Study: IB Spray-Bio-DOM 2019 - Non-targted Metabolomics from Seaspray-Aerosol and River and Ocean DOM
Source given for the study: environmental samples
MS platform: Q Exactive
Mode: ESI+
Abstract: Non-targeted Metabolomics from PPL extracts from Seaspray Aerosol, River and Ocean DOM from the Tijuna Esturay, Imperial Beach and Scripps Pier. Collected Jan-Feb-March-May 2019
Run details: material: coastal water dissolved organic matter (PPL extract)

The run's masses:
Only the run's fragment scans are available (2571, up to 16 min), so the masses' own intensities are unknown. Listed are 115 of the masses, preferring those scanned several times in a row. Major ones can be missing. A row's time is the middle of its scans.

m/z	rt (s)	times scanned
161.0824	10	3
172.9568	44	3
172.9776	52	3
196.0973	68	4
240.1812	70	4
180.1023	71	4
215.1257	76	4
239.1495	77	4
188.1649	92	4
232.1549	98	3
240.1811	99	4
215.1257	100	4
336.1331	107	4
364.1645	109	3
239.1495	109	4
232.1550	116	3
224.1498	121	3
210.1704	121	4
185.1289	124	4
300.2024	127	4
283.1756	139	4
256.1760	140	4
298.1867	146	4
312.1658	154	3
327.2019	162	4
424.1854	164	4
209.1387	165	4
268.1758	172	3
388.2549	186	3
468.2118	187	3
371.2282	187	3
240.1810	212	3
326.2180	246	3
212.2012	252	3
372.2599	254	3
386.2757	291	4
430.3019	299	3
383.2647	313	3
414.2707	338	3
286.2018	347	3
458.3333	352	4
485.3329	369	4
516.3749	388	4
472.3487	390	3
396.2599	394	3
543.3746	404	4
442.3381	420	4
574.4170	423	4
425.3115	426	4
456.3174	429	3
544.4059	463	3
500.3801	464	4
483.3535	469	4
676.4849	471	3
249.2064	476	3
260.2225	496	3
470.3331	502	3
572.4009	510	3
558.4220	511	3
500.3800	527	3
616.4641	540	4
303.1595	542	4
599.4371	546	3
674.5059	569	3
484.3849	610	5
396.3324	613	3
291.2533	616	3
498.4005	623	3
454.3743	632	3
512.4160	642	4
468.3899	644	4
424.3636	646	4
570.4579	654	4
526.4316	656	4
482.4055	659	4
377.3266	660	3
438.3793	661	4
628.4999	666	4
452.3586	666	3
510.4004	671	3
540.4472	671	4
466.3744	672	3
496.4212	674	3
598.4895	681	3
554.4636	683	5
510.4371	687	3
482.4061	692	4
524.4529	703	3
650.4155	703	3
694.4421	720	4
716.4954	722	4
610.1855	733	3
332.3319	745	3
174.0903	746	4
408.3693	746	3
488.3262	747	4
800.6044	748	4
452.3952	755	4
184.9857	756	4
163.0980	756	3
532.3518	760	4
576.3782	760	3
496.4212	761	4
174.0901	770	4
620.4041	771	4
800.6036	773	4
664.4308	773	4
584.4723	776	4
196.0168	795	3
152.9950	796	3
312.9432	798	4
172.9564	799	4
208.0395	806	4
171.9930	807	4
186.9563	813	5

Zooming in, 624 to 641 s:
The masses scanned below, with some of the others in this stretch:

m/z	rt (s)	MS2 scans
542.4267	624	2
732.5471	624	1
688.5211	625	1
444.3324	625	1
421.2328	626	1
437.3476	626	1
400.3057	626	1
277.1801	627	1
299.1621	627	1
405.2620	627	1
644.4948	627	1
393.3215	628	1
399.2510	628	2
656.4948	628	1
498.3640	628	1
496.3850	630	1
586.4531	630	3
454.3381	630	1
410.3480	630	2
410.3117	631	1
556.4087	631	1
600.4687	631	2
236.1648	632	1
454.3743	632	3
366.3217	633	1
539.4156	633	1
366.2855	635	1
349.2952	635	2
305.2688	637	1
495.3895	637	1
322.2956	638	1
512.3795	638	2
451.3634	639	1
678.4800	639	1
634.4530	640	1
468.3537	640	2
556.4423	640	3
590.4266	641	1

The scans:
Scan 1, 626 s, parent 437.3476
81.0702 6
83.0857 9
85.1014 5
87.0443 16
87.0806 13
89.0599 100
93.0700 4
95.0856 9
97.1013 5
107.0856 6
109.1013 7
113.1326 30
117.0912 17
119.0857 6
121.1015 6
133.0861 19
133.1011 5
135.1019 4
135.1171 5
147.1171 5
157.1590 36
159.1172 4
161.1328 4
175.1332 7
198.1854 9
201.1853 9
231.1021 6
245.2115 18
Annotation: Ion C23H49O7+, likely [M+H]+ of C23H48O7; structure open. Estimated probability 0.99. Class: Organooxygen compounds.
Peaks:
- 245.2115 C14H29O3+
- 201.1853 C12H25O2+
- 175.1332 C9H19O3+
- 161.1328 C12H17+
- 159.1172 C12H15+
- 157.1590 C10H21O+
- 147.1171 C11H15+
- 135.1171 C10H15+
- 135.1019 C6H15O3+
- 121.1015 C9H13+
- 119.0857 C9H11+
- 117.0912 C6H13O2+
- 113.1326 C8H17+
- 109.1013 C8H13+
- 107.0856 C8H11+
- 97.1013 C7H13+
- 95.0856 C7H11+
- 93.0700 C7H9+
- 89.0599 C4H9O2+
- 87.0806 C5H11O+
- 87.0443 C4H7O2+
- 85.1014 C6H13+
- 83.0857 C6H11+
- 81.0702 C6H9+
Ranked candidates for C23H48O7 [M+H]+:
- CCCCCCCCOCCOCCOCCOCCOCCOCCOC(C)C 0.14
- CCCCCCCCOCCOCCOCCOCCOCCOCCOCCC 0.07
- something else 0.79

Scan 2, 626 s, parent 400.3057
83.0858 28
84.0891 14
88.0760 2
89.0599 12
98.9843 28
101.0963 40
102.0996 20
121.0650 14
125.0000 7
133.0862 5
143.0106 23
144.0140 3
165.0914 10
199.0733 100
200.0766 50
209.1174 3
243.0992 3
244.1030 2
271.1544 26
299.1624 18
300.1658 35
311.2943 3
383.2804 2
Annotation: Ion C22H42NO5+, likely [M+NH4]+ of C22H38O5; structure open. Much of the strong signal is not assigned to this ion.

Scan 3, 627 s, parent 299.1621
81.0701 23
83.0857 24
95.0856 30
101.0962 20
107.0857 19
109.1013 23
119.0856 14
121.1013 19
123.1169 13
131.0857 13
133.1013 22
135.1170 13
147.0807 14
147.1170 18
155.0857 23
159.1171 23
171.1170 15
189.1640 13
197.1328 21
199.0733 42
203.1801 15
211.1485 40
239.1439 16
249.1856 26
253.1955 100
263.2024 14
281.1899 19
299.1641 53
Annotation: Composition C12H28O6P+; not identified further. Estimated probability 0.97. Class: Organic phosphoric acids and derivatives. This scan alone may not settle the call.
Peaks:
- 299.1641 C12H28O6P+ (precursor)
- 199.0733 C6H16O5P+
- 159.1171 C12H15+
- 155.0857 C12H11+
- 147.1170 C11H15+
- 147.0807 C10H11O+
- 135.1170 C10H15+
- 131.0857 C10H11+
- 123.1169 C9H15+
- 121.1013 C9H13+
- 119.0856 C9H11+
- 109.1013 C8H13+
- 107.0857 C8H11+
- 101.0962 C6H13O+
- 95.0856 C7H11+
- 83.0857 C6H11+
- 81.0701 C6H9+

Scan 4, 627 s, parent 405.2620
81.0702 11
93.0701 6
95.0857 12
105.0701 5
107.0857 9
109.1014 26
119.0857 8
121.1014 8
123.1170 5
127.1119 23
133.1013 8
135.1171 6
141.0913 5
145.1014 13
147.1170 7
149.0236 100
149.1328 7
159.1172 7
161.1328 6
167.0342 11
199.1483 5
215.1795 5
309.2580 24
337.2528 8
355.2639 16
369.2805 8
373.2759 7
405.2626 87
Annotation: Elutes with scan 2, and together they fit one molecule, C22H38O5, as [M+NH4]+ there and [M+Na]+ here. [M+Na]+ of C22H38O5; best candidate, uncertain: Triton X-45(n=4), CC(C)(C)CC(C)(C)c1ccc(OCCOCCOCCOCCO)cc1. Estimated probability 0.64. Class: Benzene and substituted derivatives. Another ion of the same compound would help confirm this.
Peaks:
- 405.2626 C22H38NaO5+ (precursor)
- 215.1795 C16H23+
- 199.1483 C15H19+
- 167.0342 C8H7O4+
- 161.1328 C12H17+
- 159.1172 C12H15+
- 149.1328 C11H17+
- 149.0236 C8H5O3+
- 147.1170 C11H15+
- 145.1014 C11H13+
- 141.0913 C8H13O2+
- 135.1171 C10H15+
- 127.1119 C8H15O+
- 123.1170 C9H15+
- 121.1014 C9H13+
- 119.0857 C9H11+
- 109.1014 C8H13+
- 107.0857 C8H11+
- 105.0701 C8H9+
- 95.0857 C7H11+
- 93.0701 C7H9+
- 81.0702 C6H9+

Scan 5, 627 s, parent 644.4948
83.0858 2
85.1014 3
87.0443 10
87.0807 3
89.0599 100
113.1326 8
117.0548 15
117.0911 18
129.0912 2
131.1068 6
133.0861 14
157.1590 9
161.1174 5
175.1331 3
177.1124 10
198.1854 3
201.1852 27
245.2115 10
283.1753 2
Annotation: Tentatively CCCCCCCCCCCCOCCOCCOCCOCCOCCOCCOCCOCCOCCOCCO or a related isomer (C32H66O11, [M+NH4]+). Estimated probability 0.68.
Peaks:
- 245.2115 C14H29O3+
- 201.1852 C12H25O2+
- 177.1124 C8H17O4+
- 161.1174 C8H17O3+
- 157.1590 C10H21O+
- 131.1068 C7H15O2+
- 117.0911 C6H13O2+
- 117.0548 C5H9O3+
- 113.1326 C8H17+
- 89.0599 C4H9O2+
- 87.0443 C4H7O2+

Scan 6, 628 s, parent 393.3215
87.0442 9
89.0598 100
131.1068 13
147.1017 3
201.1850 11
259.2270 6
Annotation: Composition C21H45O6+; not identified further. Another ion of the same compound would help confirm this. Estimated probability 0.96.
Peaks:
- 259.2270 C15H31O3+
- 201.1850 C12H25O2+
- 131.1068 C7H15O2+
- 87.0442 C4H7O2+

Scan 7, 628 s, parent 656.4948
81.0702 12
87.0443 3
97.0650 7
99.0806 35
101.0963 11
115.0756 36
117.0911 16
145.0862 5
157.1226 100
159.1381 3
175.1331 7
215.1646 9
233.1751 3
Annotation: Ion C33H70NO11+, likely [M+NH4]+ of C33H66O11; structure open. Estimated probability 0.87. Class: Organooxygen compounds.
Peaks:
- 215.1646 C12H23O3+
- 175.1331 C9H19O3+
- 157.1226 C9H17O2+
- 145.0862 C7H13O3+
- 117.0911 C6H13O2+
- 115.0756 C6H11O2+
- 101.0963 C6H13O+
- 99.0806 C6H11O+
- 97.0650 C6H9O+
- 81.0702 C6H9+
Ranked candidates for C33H66O11 [M+NH4]+:
- C=CCOCC(C)OCC(C)OCC(C)OCC(C)OCC(C)OCC(C)OCC(C)OCC(C)OCC(C)OCC(C)O (in silico) 0.15
- C=CCOC(C)COC(C)COC(C)COC(C)COC(C)COC(C)COC(C)COC(C)COC(C)COC(C)CO (in silico) 0.05
- something else 0.80

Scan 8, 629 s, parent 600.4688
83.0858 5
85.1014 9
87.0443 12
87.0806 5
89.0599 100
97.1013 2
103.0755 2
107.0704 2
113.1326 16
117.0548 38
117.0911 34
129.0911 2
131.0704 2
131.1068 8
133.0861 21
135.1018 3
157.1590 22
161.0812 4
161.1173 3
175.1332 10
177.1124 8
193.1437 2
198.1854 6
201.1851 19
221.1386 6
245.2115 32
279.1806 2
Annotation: [M+NH4]+ of C30H62O10; best candidate, uncertain: CCCCCCCCOCCOCCOCCOCCOCCOCCOCCOCCOCCOCCCC. Estimated probability 0.63. Class: Organooxygen compounds.
Peaks:
- 245.2115 C14H29O3+
- 221.1386 C10H21O5+
- 201.1851 C12H25O2+
- 198.1854 C12H24NO+
- 177.1124 C8H17O4+
- 175.1332 C9H19O3+
- 157.1590 C10H21O+
- 131.1068 C7H15O2+
- 117.0911 C6H13O2+
- 117.0548 C5H9O3+
- 113.1326 C8H17+
- 89.0599 C4H9O2+
- 87.0806 C5H11O+
- 87.0443 C4H7O2+
- 85.1014 C6H13+
- 83.0858 C6H11+
Ranked candidates for C30H62O10 [M+NH4]+:
- CCCCCCCCOCCOCCOCCOCCOCCOCCOCCOCCOCCOCCCC 0.63
- something else 0.37

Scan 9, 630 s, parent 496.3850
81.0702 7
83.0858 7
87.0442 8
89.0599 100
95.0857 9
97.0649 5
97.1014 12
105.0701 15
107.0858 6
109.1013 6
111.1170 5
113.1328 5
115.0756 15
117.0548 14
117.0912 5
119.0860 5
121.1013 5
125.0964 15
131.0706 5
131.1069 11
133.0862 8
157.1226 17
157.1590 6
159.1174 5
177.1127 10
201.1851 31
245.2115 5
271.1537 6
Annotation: Best ion formula, uncertain: C25H54NO8+. The call may need more than this one scan. Estimated probability 0.65.
Peaks:
- 271.1537 C14H23O5+
- 245.2115 C14H29O3+
- 201.1851 C12H25O2+
- 177.1127 C8H17O4+
- 159.1174 C12H15+
- 157.1590 C10H21O+
- 157.1226 C9H17O2+
- 131.1069 C7H15O2+
- 131.0706 C6H11O3+
- 125.0964 C8H13O+
- 121.1013 C9H13+
- 119.0860 C9H11+
- 117.0912 C6H13O2+
- 117.0548 C5H9O3+
- 115.0756 C6H11O2+
- 113.1328 C8H17+
- 111.1170 C8H15+
- 109.1013 C8H13+
- 107.0858 C8H11+
- 105.0701 C8H9+
- 97.1014 C7H13+
- 97.0649 C6H9O+
- 95.0857 C7H11+
- 89.0599 C4H9O2+
- 87.0442 C4H7O2+
- 83.0858 C6H11+
- 81.0702 C6H9+
Ranked candidates for C25H50O8 [M+NH4]+:
- CCCCCCCCCCCCOCCOCCOCCOCCOCCOCC(=O)OC 0.15
- something else 0.85

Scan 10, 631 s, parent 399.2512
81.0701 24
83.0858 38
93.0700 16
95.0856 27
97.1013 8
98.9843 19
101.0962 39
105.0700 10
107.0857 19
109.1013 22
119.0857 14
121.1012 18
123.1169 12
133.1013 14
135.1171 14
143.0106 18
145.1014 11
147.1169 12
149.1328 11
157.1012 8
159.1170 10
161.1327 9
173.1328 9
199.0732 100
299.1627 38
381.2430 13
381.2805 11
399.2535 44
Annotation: [M+H]+ of C18H39O7P, probably Tri(butoxyethyl)phosphate, CCCCOCCOP(=O)(OCCOCCCC)OCCOCCCC. Estimated probability 0.72. Class: Organic phosphoric acids and derivatives. This scan alone may not settle the call.
Peaks:
- 399.2535 C18H40O7P+ (precursor)
- 299.1627 C12H28O6P+ from *OP(=O)(OCCOCCCC)OCCOCCCC
- 199.0732 C6H16O5P+
- 173.1328 C13H17+
- 161.1327 C12H17+
- 159.1170 C12H15+
- 157.1012 C12H13+
- 149.1328 C11H17+
- 147.1169 C11H15+
- 145.1014 C11H13+
- 143.0106 C2H8O5P+
- 135.1171 C10H15+
- 123.1169 C9H15+
- 121.1012 C9H13+
- 119.0857 C9H11+
- 109.1013 C8H13+
- 107.0857 C8H11+
- 105.0700 C8H9+
- 101.0962 C6H13O+ from *CCOCCCC
- 98.9843 H4O4P+
- 97.1013 C7H13+
- 95.0856 C7H11+
- 93.0700 C7H9+
- 83.0858 C6H11+
- 81.0701 C6H9+
Ranked candidates for C18H39O7P [M+H]+:
- Tri(butoxyethyl)phosphate, CCCCOCCOP(=O)(OCCOCCCC)OCCOCCCC 0.72
- tris(6-hydroxyhexyl) phosphate, O=P(OCCCCCCO)(OCCCCCCO)OCCCCCCO 0.08
- something else 0.20

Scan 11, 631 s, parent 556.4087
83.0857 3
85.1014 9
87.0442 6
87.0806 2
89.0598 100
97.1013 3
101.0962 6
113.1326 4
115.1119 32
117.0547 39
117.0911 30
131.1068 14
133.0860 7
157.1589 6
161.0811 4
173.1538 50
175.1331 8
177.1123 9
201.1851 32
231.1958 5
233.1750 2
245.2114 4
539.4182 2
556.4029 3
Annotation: By mass alone: 173.1538 C10H21O2+, 157.1589 C10H21O+, 131.1068 C7H15O2+, 117.0911 C6H13O2+, 117.0547 C5H9O3+, 115.1119 C7H15O+, 101.0962 C6H13O+, 89.0598 C4H9O2+, 87.0442 C4H7O2+, 85.1014 C6H13+. Formula candidates: C26H59N3O7P+, score 0.13. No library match.

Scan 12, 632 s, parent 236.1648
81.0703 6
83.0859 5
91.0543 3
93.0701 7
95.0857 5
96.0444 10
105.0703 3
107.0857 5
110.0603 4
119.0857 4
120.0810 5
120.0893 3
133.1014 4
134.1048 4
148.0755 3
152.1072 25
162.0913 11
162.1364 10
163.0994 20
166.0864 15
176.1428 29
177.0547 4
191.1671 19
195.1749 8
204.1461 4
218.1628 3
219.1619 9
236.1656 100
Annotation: Ion C14H22NO2+, likely [M+H]+ of C14H21NO2; structure open. Estimated probability 0.80.
Peaks:
- 236.1656 C14H22NO2+ (precursor)
- 219.1619 C14H21NO+•
- 191.1671 C13H21N+•
- 176.1428 C12H18N+ (loss of C2H4O2)
- 166.0864 C9H12NO2+ (loss of C5H10)
- 163.0994 C10H13NO+•
- 162.0913 C10H12NO+ (loss of C4H10O)
- 152.1072 C9H14NO+ (loss of C5H8O)
- 148.0755 C9H10NO+ (loss of C5H12O)
- 120.0810 C8H10N+
- 119.0857 C9H11+
- 110.0603 C6H8NO+
- 107.0857 C8H11+
- 105.0703 C8H9+
- 96.0444 C5H6NO+
- 95.0857 C7H11+
- 93.0701 C7H9+
- 91.0543 C7H7+
- 83.0859 C6H11+
- 81.0703 C6H9+
Ranked candidates for C14H21NO2 [M+H]+:
- 2,6-ditert-butyl-4-nitrosophenol, CC(C)(C)c1cc(N=O)cc(C(C)(C)C)c1O 0.12
- something else 0.88

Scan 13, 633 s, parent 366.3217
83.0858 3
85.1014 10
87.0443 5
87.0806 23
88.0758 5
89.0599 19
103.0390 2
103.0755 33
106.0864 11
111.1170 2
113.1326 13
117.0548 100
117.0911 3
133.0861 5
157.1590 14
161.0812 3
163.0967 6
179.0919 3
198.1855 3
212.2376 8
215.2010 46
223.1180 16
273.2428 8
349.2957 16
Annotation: Best ion formula, uncertain: C19H44NO5+. Estimated probability 0.65.
Peaks:
- 349.2957 C19H41O5+ (loss of NH3)
- 273.2428 C16H33O3+
- 163.0967 C7H15O4+
- 157.1590 C10H21O+
- 117.0548 C5H9O3+
- 113.1326 C8H17+
- 103.0755 C5H11O2+
- 87.0806 C5H11O+
- 87.0443 C4H7O2+
- 85.1014 C6H13+

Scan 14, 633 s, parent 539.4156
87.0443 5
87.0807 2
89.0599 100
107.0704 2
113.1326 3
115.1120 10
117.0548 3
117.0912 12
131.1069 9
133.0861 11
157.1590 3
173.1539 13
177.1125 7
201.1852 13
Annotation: Best ion formula, uncertain: C28H59O9+. Estimated probability 0.65.
Peaks:
- 201.1852 C12H25O2+
- 177.1125 C8H17O4+
- 173.1539 C10H21O2+
- 131.1069 C7H15O2+
- 117.0912 C6H13O2+
- 115.1120 C7H15O+
- 89.0599 C4H9O2+
- 87.0443 C4H7O2+
Ranked candidates for C28H58O9 [M+H]+:
- CCCCOCC(C)OCC(C)OCC(C)OCC(C)OCC(C)OCC(C)OCC(C)OCC(C)O 0.10
- something else 0.90

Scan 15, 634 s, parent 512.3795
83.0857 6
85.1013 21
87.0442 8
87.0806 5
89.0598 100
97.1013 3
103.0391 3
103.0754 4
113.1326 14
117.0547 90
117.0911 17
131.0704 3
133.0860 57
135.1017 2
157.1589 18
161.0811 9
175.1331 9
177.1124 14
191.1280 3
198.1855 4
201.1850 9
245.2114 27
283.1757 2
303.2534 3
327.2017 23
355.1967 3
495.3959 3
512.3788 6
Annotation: [M+NH4]+ of C25H50O9; probably CCCCCCCCCCOCCOCCOCCOCCOCCOCCOCC(=O)OC or a near isomer. Estimated probability 0.70. Class: Carboxylic acids and derivatives.
Peaks:
- 512.3788 C25H54NO9+ (precursor)
- 327.2017 C14H31O8+
- 245.2114 C14H29O3+
- 201.1850 C12H25O2+
- 198.1855 C12H24NO+
- 177.1124 C8H17O4+
- 175.1331 C9H19O3+
- 161.0811 C7H13O4+
- 157.1589 C10H21O+
- 117.0911 C6H13O2+
- 117.0547 C5H9O3+
- 113.1326 C8H17+
- 89.0598 C4H9O2+
- 87.0806 C5H11O+
- 87.0442 C4H7O2+
- 85.1013 C6H13+
- 83.0857 C6H11+

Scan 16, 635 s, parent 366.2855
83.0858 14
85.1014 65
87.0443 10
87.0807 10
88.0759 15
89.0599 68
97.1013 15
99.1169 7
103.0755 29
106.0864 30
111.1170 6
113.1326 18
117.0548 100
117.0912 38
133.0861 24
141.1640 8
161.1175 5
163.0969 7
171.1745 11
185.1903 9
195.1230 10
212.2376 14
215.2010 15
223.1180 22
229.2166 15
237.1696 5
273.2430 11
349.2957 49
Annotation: Composition C18H40NO6+; not identified further. Estimated probability 1.00. Class: Carboxylic acids and derivatives.
Peaks:
- 273.2430 C16H33O3+ (loss of C2H7NO3)
- 237.1696 C11H25O5+
- 229.2166 C14H29O2+
- 223.1180 C9H19O6+
- 215.2010 C13H27O2+
- 212.2376 C14H30N+
- 195.1230 C8H19O5+
- 185.1903 C12H25O+
- 171.1745 C11H23O+
- 163.0969 C7H15O4+
- 161.1175 C8H17O3+
- 141.1640 C10H21+
- 117.0912 C6H13O2+
- 117.0548 C5H9O3+
- 113.1326 C8H17+
- 111.1170 C8H15+
- 103.0755 C5H11O2+
- 99.1169 C7H15+
- 97.1013 C7H13+
- 89.0599 C4H9O2+
- 87.0807 C5H11O+
- 87.0443 C4H7O2+
- 85.1014 C6H13+
- 83.0858 C6H11+

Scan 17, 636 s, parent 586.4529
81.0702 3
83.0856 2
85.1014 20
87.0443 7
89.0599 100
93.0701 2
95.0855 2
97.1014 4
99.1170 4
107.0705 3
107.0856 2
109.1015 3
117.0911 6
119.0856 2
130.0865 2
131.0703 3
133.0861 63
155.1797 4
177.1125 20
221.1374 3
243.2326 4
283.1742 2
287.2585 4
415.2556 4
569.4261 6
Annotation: Tentatively CCCCCCCCCCCOCCOCCOCCOCCOCCOCCOCCOCCOCCO or a related isomer (C29H60O10, [M+NH4]+). Estimated probability 0.69. Class: Organooxygen compounds.
Peaks:
- 569.4261 C29H61O10+ (loss of NH3)
- 415.2556 C18H39O10+
- 243.2326 C15H31O2+
- 177.1125 C8H17O4+
- 117.0911 C6H13O2+
- 97.1014 C7H13+
- 89.0599 C4H9O2+
- 87.0443 C4H7O2+
- 85.1014 C6H13+

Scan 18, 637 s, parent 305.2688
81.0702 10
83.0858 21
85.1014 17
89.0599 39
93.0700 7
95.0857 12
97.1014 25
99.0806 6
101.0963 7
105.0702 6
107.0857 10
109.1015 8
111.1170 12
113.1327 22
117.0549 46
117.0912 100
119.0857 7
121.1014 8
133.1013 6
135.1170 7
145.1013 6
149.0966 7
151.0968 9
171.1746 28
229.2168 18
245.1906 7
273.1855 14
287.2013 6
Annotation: Ion C17H37O4+, likely [M+H]+ of C17H36O4; structure open. Estimated probability 0.97.
Peaks:
- 229.2168 C14H29O2+ (loss of C3H8O2)
- 171.1746 C11H23O+
- 151.0968 C6H15O4+
- 135.1170 C10H15+
- 121.1014 C9H13+
- 119.0857 C9H11+
- 117.0912 C6H13O2+
- 117.0549 C5H9O3+
- 113.1327 C8H17+
- 111.1170 C8H15+
- 109.1015 C8H13+
- 107.0857 C8H11+
- 105.0702 C8H9+
- 101.0963 C6H13O+
- 99.0806 C6H11O+
- 97.1014 C7H13+
- 95.0857 C7H11+
- 93.0700 C7H9+
- 85.1014 C6H13+
- 83.0858 C6H11+
- 81.0702 C6H9+

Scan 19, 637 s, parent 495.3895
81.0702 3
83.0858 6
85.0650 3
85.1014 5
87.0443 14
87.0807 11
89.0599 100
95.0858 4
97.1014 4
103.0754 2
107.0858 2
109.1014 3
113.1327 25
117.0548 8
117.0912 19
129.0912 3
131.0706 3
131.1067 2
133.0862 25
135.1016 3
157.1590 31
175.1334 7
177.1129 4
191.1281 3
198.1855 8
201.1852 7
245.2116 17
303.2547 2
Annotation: Composition C26H55O8+; not identified further. Estimated probability 0.99. Class: Organooxygen compounds.
Peaks:
- 245.2116 C14H29O3+
- 201.1852 C12H25O2+
- 175.1334 C9H19O3+
- 157.1590 C10H21O+
- 117.0912 C6H13O2+
- 117.0548 C5H9O3+
- 113.1327 C8H17+
- 89.0599 C4H9O2+
- 87.0807 C5H11O+
- 87.0443 C4H7O2+
- 85.1014 C6H13+
- 83.0858 C6H11+

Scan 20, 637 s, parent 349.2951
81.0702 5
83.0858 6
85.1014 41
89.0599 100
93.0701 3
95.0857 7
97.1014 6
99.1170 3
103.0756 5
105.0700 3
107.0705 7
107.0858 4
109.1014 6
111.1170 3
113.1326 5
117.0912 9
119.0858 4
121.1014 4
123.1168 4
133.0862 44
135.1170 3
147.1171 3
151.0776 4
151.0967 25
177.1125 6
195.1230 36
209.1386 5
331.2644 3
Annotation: Tentatively 2-[2-[2-(2-undecoxyethoxy)ethoxy]ethoxy]ethanol, CCCCCCCCCCCOCCOCCOCCOCCO or a related isomer (C19H40O5, [M+H]+). Estimated probability 0.54. Class: Organooxygen compounds.
Peaks:
- 209.1386 C9H21O5+
- 195.1230 C8H19O5+
- 151.0967 C6H15O4+
- 121.1014 C9H13+
- 117.0912 C6H13O2+
- 113.1326 C8H17+
- 109.1014 C8H13+
- 107.0858 C8H11+
- 107.0705 C4H11O3+
- 103.0756 C5H11O2+
- 97.1014 C7H13+
- 95.0857 C7H11+
- 85.1014 C6H13+
- 83.0858 C6H11+
- 81.0702 C6H9+

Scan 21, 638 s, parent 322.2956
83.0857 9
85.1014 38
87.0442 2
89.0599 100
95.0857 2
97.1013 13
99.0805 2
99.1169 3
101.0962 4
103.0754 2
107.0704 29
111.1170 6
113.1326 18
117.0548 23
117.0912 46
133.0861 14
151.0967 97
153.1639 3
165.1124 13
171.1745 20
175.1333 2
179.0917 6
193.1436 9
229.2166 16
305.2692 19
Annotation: Comes out with scan 18, and together they fit one molecule, C17H36O4, as [M+H]+ there and [M+NH4]+ here. Tentatively 2-[2-(2-undecoxyethoxy)ethoxy]ethanol, CCCCCCCCCCCOCCOCCOCCO or a related isomer (C17H36O4, [M+NH4]+). Estimated probability 0.51. Class: Organooxygen compounds.
Peaks:
- 305.2692 C17H37O4+ (loss of NH3)
- 229.2166 C14H29O2+
- 193.1436 C9H21O4+
- 171.1745 C11H23O+
- 165.1124 C7H17O4+
- 151.0967 C6H15O4+
- 117.0912 C6H13O2+
- 117.0548 C5H9O3+
- 113.1326 C8H17+
- 111.1170 C8H15+
- 107.0704 C4H11O3+
- 97.1013 C7H13+
- 85.1014 C6H13+
- 83.0857 C6H11+
Ranked candidates for C17H36O4 [M+NH4]+:
- 2-[2-(2-undecoxyethoxy)ethoxy]ethanol, CCCCCCCCCCCOCCOCCOCCO 0.22
- 2-[2-[2-(4-methyldecoxy)ethoxy]ethoxy]ethanol, CCCCCCC(C)CCCOCCOCCOCCO 0.04
- something else 0.74

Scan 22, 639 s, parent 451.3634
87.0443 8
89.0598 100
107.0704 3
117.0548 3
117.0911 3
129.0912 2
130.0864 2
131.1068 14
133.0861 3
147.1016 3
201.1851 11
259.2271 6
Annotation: Ion C24H51O7+, likely [M+H]+ of C24H50O7; structure open. Estimated probability 0.74.
Peaks:
- 259.2271 C15H31O3+
- 201.1851 C12H25O2+
- 131.1068 C7H15O2+
- 87.0443 C4H7O2+
Ranked candidates for C24H50O7 [M+H]+:
- Hexaethylene glycol monododecyl ether, CCCCCCCCCCCCOCCOCCOCCOCCOCCOCCO 0.46
- something else 0.54

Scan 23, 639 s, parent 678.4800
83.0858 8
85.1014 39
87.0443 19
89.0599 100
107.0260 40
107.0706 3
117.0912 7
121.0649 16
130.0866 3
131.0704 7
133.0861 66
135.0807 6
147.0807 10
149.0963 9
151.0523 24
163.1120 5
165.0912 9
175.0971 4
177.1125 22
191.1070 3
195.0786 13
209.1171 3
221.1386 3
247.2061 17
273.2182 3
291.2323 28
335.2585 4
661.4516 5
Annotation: Tentatively CCCCCCCCCc1ccc(OCCOCCOCCOCCOCCOCCOCCOCCOCCOCCO)cc1 or a related isomer (C35H64O11, [M+NH4]+). Estimated probability 0.52.
Peaks:
- 661.4516 C35H65O11+ (loss of NH3)
- 335.2585 C21H35O3+
- 291.2323 C19H31O2+
- 247.2061 C17H27O+
- 177.1125 C8H17O4+
- 165.0912 C10H13O2+
- 163.1120 C11H15O+
- 149.0963 C10H13O+
- 147.0807 C10H11O+
- 135.0807 C9H11O+
- 131.0704 C6H11O3+
- 121.0649 C8H9O+
- 117.0912 C6H13O2+
- 89.0599 C4H9O2+
- 87.0443 C4H7O2+
- 85.1014 C6H13+
- 83.0858 C6H11+
Ranked candidates for C35H64O11 [M+NH4]+:
- CCCCCCCCCc1ccc(OCCOCCOCCOCCOCCOCCOCCOCCOCCOCCO)cc1 0.17
- CCCCCCC(C)(C)c1ccc(OCCOCCOCCOCCOCCOCCOCCOCCOCCOCCO)cc1 0.14
- CC(C)CC(C)CC(C)c1ccc(OCCOCCOCCOCCOCCOCCOCCOCCOCCOCCO)cc1 0.06
- something else 0.63

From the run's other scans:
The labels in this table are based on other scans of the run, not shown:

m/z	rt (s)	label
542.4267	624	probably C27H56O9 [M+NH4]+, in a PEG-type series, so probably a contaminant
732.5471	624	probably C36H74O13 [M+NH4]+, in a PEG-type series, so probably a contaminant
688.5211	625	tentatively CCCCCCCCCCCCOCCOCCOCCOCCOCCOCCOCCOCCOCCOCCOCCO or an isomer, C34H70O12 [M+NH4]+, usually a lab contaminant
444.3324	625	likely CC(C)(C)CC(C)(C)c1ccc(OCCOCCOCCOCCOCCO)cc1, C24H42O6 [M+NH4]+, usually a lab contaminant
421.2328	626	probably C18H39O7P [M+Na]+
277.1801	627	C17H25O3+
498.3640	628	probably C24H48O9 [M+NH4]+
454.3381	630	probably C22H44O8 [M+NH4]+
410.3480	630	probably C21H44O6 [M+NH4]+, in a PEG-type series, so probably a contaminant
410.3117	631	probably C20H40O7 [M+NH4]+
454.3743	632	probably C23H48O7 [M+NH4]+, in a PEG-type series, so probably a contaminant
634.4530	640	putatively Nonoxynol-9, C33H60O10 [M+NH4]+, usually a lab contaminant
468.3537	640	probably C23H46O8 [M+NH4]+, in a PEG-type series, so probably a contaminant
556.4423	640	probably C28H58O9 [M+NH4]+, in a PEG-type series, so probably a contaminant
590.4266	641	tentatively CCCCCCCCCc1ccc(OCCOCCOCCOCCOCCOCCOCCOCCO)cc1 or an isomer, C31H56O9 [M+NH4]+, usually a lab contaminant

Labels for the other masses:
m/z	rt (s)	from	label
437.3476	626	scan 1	probably C23H48O7 [M+H]+
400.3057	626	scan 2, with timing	probably [M+NH4]+ of the molecule that gives 405.2620 (tentatively Triton X-45(n=4)), usually a lab contaminant
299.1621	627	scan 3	probably C12H28O6P+
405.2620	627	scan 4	tentatively Triton X-45(n=4), C22H38O5 [M+Na]+, usually a lab contaminant
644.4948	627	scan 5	tentatively CCCCCCCCCCCCOCCOCCOCCOCCOCCOCCOCCOCCOCCOCCO or an isomer, C32H66O11 [M+NH4]+, usually a lab contaminant
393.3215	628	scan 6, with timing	probably [M+H]+ of the molecule that gives 410.3480 (C21H44O6), in a PEG-type series, so probably a contaminant
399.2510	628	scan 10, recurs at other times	likely Tri(butoxyethyl)phosphate, C18H39O7P [M+H]+, usually a lab contaminant (perhaps background, or a peak's tail)
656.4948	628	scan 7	probably C33H66O11 [M+NH4]+
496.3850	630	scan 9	tentatively C25H54NO8+
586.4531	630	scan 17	tentatively CCCCCCCCCCCOCCOCCOCCOCCOCCOCCOCCOCCOCCO or an isomer, C29H60O10 [M+NH4]+, usually a lab contaminant
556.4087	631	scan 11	unknown
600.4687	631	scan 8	tentatively CCCCCCCCOCCOCCOCCOCCOCCOCCOCCOCCOCCOCCCC, C30H62O10 [M+NH4]+, usually a lab contaminant
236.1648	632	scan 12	probably C14H21NO2 [M+H]+
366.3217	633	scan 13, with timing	probably [M+NH4]+ of the molecule that gives 349.2952 (C19H40O5), usually a lab contaminant
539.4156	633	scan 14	tentatively C28H59O9+, in a PEG-type series, so probably a contaminant
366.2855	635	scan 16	C18H40NO6+
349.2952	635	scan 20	tentatively 2-[2-[2-(2-undecoxyethoxy)ethoxy]ethoxy]ethanol or an isomer, C19H40O5 [M+H]+, usually a lab contaminant
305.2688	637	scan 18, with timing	probably [M+H]+ of the molecule that gives 322.2956 (tentatively 2-[2-(2-undecoxyethoxy)ethoxy]ethanol or an isomer), usually a lab contaminant
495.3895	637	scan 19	C26H55O8+, in a PEG-type series, so probably a contaminant
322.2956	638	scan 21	tentatively 2-[2-(2-undecoxyethoxy)ethoxy]ethanol or an isomer, C17H36O4 [M+NH4]+, usually a lab contaminant
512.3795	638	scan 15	likely CCCCCCCCCCOCCOCCOCCOCCOCCOCCOCC(=O)OC or an isomer, C25H50O9 [M+NH4]+, usually a lab contaminant
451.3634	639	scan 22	probably C24H50O7 [M+H]+, in a PEG-type series, so probably a contaminant
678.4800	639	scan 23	tentatively CCCCCCCCCc1ccc(OCCOCCOCCOCCOCCOCCOCCOCCOCCOCCO)cc1 or an isomer, C35H64O11 [M+NH4]+, usually a lab contaminant

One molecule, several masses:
- At 627 s, 2 masses probably come from one molecule, tentatively Triton X-45(n=4) (C22H38O5), usually a lab contaminant: 405.2620 [M+Na]+ and 400.3057 [M+NH4]+.
- At 630 s, 2 masses probably come from one molecule, C21H44O6, in a PEG-type series, so probably a contaminant: 410.3480 [M+NH4]+ and 393.3215 [M+H]+.
- At 635 s, 2 masses probably come from one molecule, tentatively 2-[2-[2-(2-undecoxyethoxy)ethoxy]ethoxy]ethanol or an isomer (C19H40O5), usually a lab contaminant: 349.2952 [M+H]+ and 366.3217 [M+NH4]+.
- At 638 s, 2 masses probably come from one molecule, tentatively 2-[2-(2-undecoxyethoxy)ethoxy]ethanol or an isomer (C17H36O4), usually a lab contaminant: 322.2956 [M+NH4]+ and 305.2688 [M+H]+.